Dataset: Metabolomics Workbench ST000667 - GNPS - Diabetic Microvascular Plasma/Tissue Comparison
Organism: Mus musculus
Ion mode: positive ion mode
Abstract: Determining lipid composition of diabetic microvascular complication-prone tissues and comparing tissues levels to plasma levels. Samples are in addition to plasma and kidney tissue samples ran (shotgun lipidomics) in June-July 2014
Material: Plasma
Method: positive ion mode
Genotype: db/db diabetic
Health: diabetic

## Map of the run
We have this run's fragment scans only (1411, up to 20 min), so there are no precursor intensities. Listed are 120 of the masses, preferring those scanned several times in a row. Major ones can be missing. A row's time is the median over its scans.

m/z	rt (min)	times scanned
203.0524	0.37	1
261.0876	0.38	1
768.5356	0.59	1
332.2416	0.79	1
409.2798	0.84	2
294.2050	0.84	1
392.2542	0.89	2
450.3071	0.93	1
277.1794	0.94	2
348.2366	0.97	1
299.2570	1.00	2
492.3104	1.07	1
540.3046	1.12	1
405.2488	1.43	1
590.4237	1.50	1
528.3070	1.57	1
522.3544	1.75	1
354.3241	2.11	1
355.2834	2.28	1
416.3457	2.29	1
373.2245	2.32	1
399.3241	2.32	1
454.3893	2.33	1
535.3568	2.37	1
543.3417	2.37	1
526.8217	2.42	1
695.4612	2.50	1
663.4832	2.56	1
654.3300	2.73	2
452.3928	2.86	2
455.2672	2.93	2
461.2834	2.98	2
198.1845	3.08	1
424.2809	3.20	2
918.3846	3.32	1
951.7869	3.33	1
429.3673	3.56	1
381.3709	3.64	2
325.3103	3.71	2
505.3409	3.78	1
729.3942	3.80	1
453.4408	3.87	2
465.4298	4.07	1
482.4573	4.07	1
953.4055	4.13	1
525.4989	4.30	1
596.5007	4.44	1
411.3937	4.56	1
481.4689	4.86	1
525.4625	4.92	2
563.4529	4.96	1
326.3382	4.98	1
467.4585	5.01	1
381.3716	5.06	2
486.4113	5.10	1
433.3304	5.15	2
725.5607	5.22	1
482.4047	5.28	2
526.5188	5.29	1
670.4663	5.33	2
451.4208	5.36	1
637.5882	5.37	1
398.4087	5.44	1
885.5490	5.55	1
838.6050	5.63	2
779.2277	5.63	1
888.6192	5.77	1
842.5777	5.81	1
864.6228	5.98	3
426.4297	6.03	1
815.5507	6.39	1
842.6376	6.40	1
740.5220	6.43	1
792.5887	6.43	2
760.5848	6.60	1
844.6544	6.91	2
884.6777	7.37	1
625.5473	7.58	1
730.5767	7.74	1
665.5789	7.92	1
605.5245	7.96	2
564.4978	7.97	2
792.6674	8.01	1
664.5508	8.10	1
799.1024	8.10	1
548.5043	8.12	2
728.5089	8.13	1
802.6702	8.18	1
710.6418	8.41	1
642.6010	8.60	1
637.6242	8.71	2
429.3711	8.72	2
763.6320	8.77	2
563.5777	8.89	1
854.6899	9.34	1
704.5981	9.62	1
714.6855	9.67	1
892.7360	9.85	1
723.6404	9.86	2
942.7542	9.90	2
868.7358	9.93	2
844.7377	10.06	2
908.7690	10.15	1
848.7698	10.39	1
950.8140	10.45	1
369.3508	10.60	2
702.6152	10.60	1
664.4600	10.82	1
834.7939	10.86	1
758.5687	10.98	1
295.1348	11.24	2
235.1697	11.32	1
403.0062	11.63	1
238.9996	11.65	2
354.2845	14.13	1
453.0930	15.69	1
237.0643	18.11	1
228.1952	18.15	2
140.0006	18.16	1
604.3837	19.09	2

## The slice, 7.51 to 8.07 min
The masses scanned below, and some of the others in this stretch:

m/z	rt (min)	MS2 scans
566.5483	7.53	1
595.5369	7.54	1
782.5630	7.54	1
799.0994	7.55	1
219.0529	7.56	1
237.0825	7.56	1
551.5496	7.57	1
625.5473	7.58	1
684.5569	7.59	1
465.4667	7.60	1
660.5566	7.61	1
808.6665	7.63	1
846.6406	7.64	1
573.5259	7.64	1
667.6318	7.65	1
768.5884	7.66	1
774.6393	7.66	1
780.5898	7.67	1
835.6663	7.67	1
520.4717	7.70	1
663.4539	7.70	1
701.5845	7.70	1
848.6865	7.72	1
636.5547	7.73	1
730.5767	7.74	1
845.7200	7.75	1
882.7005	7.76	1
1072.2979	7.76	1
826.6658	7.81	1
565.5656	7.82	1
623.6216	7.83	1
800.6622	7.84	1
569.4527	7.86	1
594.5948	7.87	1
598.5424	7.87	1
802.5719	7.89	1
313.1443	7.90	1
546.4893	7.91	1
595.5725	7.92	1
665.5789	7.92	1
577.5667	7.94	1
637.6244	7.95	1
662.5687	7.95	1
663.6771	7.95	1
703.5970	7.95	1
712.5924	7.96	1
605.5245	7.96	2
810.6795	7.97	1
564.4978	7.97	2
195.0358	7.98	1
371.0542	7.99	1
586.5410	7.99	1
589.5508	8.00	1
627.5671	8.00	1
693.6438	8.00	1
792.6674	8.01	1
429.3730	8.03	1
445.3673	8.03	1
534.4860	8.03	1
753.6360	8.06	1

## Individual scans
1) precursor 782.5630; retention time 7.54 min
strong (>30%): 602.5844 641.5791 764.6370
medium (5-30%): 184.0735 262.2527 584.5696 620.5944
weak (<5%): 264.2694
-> Ion formula probably C44H81NO8P+. Likely class: Glycerophospholipids.
Assigned peaks:
- 264.2694: C18H34N+
- 262.2527: C18H32N+
- 184.0735: C5H15NO4P+

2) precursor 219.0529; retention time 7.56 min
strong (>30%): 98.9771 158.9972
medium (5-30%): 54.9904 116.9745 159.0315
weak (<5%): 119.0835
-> Likely metal adduct ion.

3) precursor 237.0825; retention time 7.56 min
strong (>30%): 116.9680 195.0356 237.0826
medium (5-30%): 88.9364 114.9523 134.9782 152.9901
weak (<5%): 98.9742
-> Likely inorganic or metal-containing ion.

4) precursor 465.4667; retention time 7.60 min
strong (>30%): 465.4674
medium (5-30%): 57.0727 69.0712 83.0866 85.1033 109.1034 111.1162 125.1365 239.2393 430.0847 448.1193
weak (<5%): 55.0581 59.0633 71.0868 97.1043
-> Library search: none. No formula scored well. By mass alone: 111.1162 C8H15+, 83.0866 C6H11+, 71.0868 C5H11+, 69.0712 C5H9+.

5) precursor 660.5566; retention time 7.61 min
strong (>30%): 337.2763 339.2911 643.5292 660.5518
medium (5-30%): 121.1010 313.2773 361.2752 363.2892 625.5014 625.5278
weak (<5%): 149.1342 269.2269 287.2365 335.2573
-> Ion C39H75NNaO5+; neutral C39H75NO5, RDBE 3; structure open.
Assigned peaks:
- 660.5518: C39H75NNaO5+ (precursor)
- 643.5292: C39H72NaO5+ loss of NH3
- 361.2752: C23H37O3+
- 339.2911: C21H39O3+
- 337.2763: C21H37O3+
- 269.2269: C20H29+
- 121.1010: C9H13+

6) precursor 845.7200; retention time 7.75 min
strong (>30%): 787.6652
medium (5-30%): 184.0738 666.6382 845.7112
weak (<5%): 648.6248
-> Probably HexCer 42:1;O3, C48H93NO9, as [M+NH4]+. A better scan would help confirm this.
Assigned peaks:
- 845.7112: C48H97N2O9+ (precursor)
- 787.6652: C46H91O9+ loss of C2H6N2
- 666.6382: C42H84NO4+

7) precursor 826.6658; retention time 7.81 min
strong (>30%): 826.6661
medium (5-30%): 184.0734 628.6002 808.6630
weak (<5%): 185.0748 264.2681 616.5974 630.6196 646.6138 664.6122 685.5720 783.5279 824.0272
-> Lipid: PC O-40:3 (C48H92NO7P, [M+H]+). Only the total of carbons and double bonds is known.
Assigned peaks:
- 826.6661: C48H93NO7P+ (precursor)
- 808.6630: C48H91NO6P+ loss of H2O
- 646.6138: C42H80NO3+
- 630.6196: C42H80NO2+
- 264.2681: C18H34N+
- 184.0734: C5H15NO4P+

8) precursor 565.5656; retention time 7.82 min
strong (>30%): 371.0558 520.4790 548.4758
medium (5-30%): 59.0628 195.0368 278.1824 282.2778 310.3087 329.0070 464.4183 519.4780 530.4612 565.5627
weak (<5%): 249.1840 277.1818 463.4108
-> Ion formula C36H73N2O2+; adduct and structure open. A better scan would help confirm this. Much of the strong signal is not assigned to this ion.

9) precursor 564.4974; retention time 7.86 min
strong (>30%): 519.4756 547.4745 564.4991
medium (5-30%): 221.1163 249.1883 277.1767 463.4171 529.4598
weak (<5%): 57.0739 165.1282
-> Ion formula probably C35H66NO4+.
Assigned peaks:
- 564.4991: C35H66NO4+ (precursor)
- 547.4745: C35H63O4+ loss of NH3
- 529.4598: C35H61O3+ loss of H2O + NH3
- 519.4756: C34H63O3+ loss of CH3NO
- 463.4171: C30H55O3+
- 221.1163: C13H17O3+
- 165.1282: C11H17O+

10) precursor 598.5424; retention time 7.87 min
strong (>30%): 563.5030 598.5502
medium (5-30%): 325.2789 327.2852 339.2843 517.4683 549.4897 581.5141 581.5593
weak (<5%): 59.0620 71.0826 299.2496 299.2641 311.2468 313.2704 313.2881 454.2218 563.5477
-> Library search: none. Candidate ion formulas, none certain: C36H72NO5+, score 0.45.

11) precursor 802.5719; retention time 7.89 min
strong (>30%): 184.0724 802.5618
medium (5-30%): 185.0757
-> Ion formula probably C45H82NNaO7P+. Another ion of the same compound would help confirm this.

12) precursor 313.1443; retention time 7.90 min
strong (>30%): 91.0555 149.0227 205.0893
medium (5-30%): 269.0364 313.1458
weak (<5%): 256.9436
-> [M+H]+ of C19H20O4; probably Benzyl butyl phthalate, CCCCOC(=O)c1ccccc1C(=O)OCc1ccccc1 or a near isomer.
Ranked candidates for C19H20O4 [M+H]+:
- Benzyl butyl phthalate, CCCCOC(=O)c1ccccc1C(=O)OCc1ccccc1 (45%)
- other (55%)
Assigned peaks:
- 313.1458: C19H21O4+ (precursor)
- 149.0227: C8H5O3+
- 91.0555: C7H7+

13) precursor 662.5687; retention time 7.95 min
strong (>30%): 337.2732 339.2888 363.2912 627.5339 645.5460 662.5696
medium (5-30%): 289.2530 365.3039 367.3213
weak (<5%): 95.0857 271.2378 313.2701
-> DG 38:4, C41H72O5, [M+NH4]+; diacylglycerol by its class-specific fragments.
Assigned peaks:
- 662.5696: C41H76NO5+ (precursor)
- 645.5460: C41H73O5+ loss of NH3
- 627.5339: C41H71O4+ loss of H2O + NH3
- 367.3213: C23H43O3+
- 365.3039: C23H41O3+
- 363.2912: C23H39O3+
- 339.2888: C21H39O3+
- 337.2732: C21H37O3+
- 289.2530: C20H33O+
- 95.0857: C7H11+

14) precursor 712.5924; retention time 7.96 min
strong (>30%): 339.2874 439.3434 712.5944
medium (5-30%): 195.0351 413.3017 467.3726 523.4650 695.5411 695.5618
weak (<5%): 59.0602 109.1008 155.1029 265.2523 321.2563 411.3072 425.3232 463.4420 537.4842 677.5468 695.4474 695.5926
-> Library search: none. No formula scored well. By mass alone: 109.1008 C8H13+, 59.0602 C2H7N2+.

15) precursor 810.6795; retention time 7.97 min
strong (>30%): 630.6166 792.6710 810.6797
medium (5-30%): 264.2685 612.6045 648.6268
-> Tentatively the lipid HexCer 42:2;O2 (C48H91NO8, [M+H]+).
Assigned peaks:
- 810.6797: C48H92NO8+ (precursor)
- 792.6710: C48H90NO7+ loss of H2O
- 648.6268: C42H82NO3+
- 630.6166: C42H80NO2+
- 264.2685: C18H34N+

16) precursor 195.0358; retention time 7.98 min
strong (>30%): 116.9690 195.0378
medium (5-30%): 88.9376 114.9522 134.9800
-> Likely inorganic or metal-containing ion.

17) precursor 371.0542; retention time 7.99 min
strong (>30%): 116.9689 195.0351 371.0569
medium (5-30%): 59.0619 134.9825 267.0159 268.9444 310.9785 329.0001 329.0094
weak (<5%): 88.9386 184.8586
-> Likely metal adduct ion.

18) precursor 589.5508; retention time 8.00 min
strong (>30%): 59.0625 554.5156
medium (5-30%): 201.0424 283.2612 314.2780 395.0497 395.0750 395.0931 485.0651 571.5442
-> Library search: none. No formula scored well. Precursor loses H2O to 571.5442, H2O + NH3 to 554.5156.

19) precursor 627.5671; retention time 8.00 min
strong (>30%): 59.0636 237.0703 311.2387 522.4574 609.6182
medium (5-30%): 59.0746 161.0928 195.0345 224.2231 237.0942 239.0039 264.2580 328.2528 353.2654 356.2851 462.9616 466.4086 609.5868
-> Ion formula C37H75N2O5+; adduct and structure open. Another ion of the same compound would help confirm this.

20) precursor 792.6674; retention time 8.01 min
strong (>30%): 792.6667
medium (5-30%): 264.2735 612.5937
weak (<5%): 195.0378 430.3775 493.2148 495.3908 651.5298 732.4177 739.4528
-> Ion formula probably C48H90NO7+.

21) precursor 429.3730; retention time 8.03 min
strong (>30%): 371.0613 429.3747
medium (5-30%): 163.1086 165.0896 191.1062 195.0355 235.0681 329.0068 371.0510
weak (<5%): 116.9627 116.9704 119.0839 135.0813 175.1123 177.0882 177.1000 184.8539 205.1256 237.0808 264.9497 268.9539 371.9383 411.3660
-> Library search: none. No formula scored well. Precursor loses H2O to 411.3660. By mass alone: 135.0813 C9H11O+.

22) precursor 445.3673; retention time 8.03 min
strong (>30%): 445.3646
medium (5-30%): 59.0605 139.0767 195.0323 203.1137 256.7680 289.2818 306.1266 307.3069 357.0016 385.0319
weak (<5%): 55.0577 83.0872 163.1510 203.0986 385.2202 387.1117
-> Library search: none. No formula scored well. By mass alone: 139.0767 C8H11O2+, 59.0605 C2H7N2+.

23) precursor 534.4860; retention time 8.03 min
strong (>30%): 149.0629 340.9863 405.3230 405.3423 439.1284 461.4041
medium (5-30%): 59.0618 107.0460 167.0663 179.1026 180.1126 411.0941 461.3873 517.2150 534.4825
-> Ion formula C34H64NO3+; adduct and structure open. A better scan would help confirm this.

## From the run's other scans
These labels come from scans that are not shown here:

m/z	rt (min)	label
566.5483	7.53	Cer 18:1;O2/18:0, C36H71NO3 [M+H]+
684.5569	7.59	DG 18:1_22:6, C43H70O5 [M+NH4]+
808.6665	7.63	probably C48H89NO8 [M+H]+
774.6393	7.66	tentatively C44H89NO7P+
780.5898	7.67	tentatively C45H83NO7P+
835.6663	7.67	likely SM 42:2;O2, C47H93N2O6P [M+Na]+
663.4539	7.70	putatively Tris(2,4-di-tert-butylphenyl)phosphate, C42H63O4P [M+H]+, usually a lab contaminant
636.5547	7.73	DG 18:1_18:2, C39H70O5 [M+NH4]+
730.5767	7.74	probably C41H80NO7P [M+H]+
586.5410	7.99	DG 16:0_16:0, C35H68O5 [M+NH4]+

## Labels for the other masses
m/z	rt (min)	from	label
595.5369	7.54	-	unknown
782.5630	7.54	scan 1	tentatively C44H81NO8P+
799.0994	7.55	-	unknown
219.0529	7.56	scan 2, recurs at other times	probably a metal adduct ion (perhaps background, or a peak's tail)
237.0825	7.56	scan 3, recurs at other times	probably an inorganic or metal-containing ion (perhaps background, or a peak's tail)
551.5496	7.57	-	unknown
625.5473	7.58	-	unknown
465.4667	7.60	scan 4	unknown
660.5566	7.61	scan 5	C39H75NNaO5+
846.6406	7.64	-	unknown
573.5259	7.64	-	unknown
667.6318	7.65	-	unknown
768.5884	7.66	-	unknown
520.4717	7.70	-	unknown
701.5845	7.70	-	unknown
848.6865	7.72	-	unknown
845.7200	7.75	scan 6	likely HexCer 42:1;O3, C48H93NO9 [M+NH4]+
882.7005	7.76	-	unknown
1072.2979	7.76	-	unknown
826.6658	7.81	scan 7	PC O-40:3, C48H92NO7P [M+H]+
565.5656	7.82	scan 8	probably C36H73N2O2+ (the spectrum may be mixed)
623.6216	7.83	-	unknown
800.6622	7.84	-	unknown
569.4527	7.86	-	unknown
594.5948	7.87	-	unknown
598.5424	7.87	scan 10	unknown
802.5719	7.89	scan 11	tentatively C45H82NNaO7P+
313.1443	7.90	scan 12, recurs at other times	likely Benzyl butyl phthalate or an isomer, C19H20O4 [M+H]+, usually a lab contaminant (perhaps background, or a peak's tail)
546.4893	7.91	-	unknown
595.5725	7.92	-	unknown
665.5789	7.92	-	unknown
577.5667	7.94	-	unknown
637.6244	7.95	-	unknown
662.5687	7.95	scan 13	DG 38:4, C41H72O5 [M+NH4]+
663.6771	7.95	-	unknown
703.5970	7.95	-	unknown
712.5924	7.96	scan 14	unknown
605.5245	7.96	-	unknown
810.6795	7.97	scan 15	tentatively HexCer 42:2;O2, C48H91NO8 [M+H]+
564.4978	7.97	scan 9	tentatively C35H66NO4+
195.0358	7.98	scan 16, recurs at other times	probably an inorganic or metal-containing ion (perhaps background, or a peak's tail)
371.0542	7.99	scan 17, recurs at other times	probably a metal adduct ion (perhaps background, or a peak's tail)
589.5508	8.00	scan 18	unknown
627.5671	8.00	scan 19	probably C37H75N2O5+
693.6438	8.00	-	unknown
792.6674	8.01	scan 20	tentatively C48H90NO7+
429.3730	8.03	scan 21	unknown
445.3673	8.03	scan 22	unknown
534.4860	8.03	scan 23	probably C34H64NO3+
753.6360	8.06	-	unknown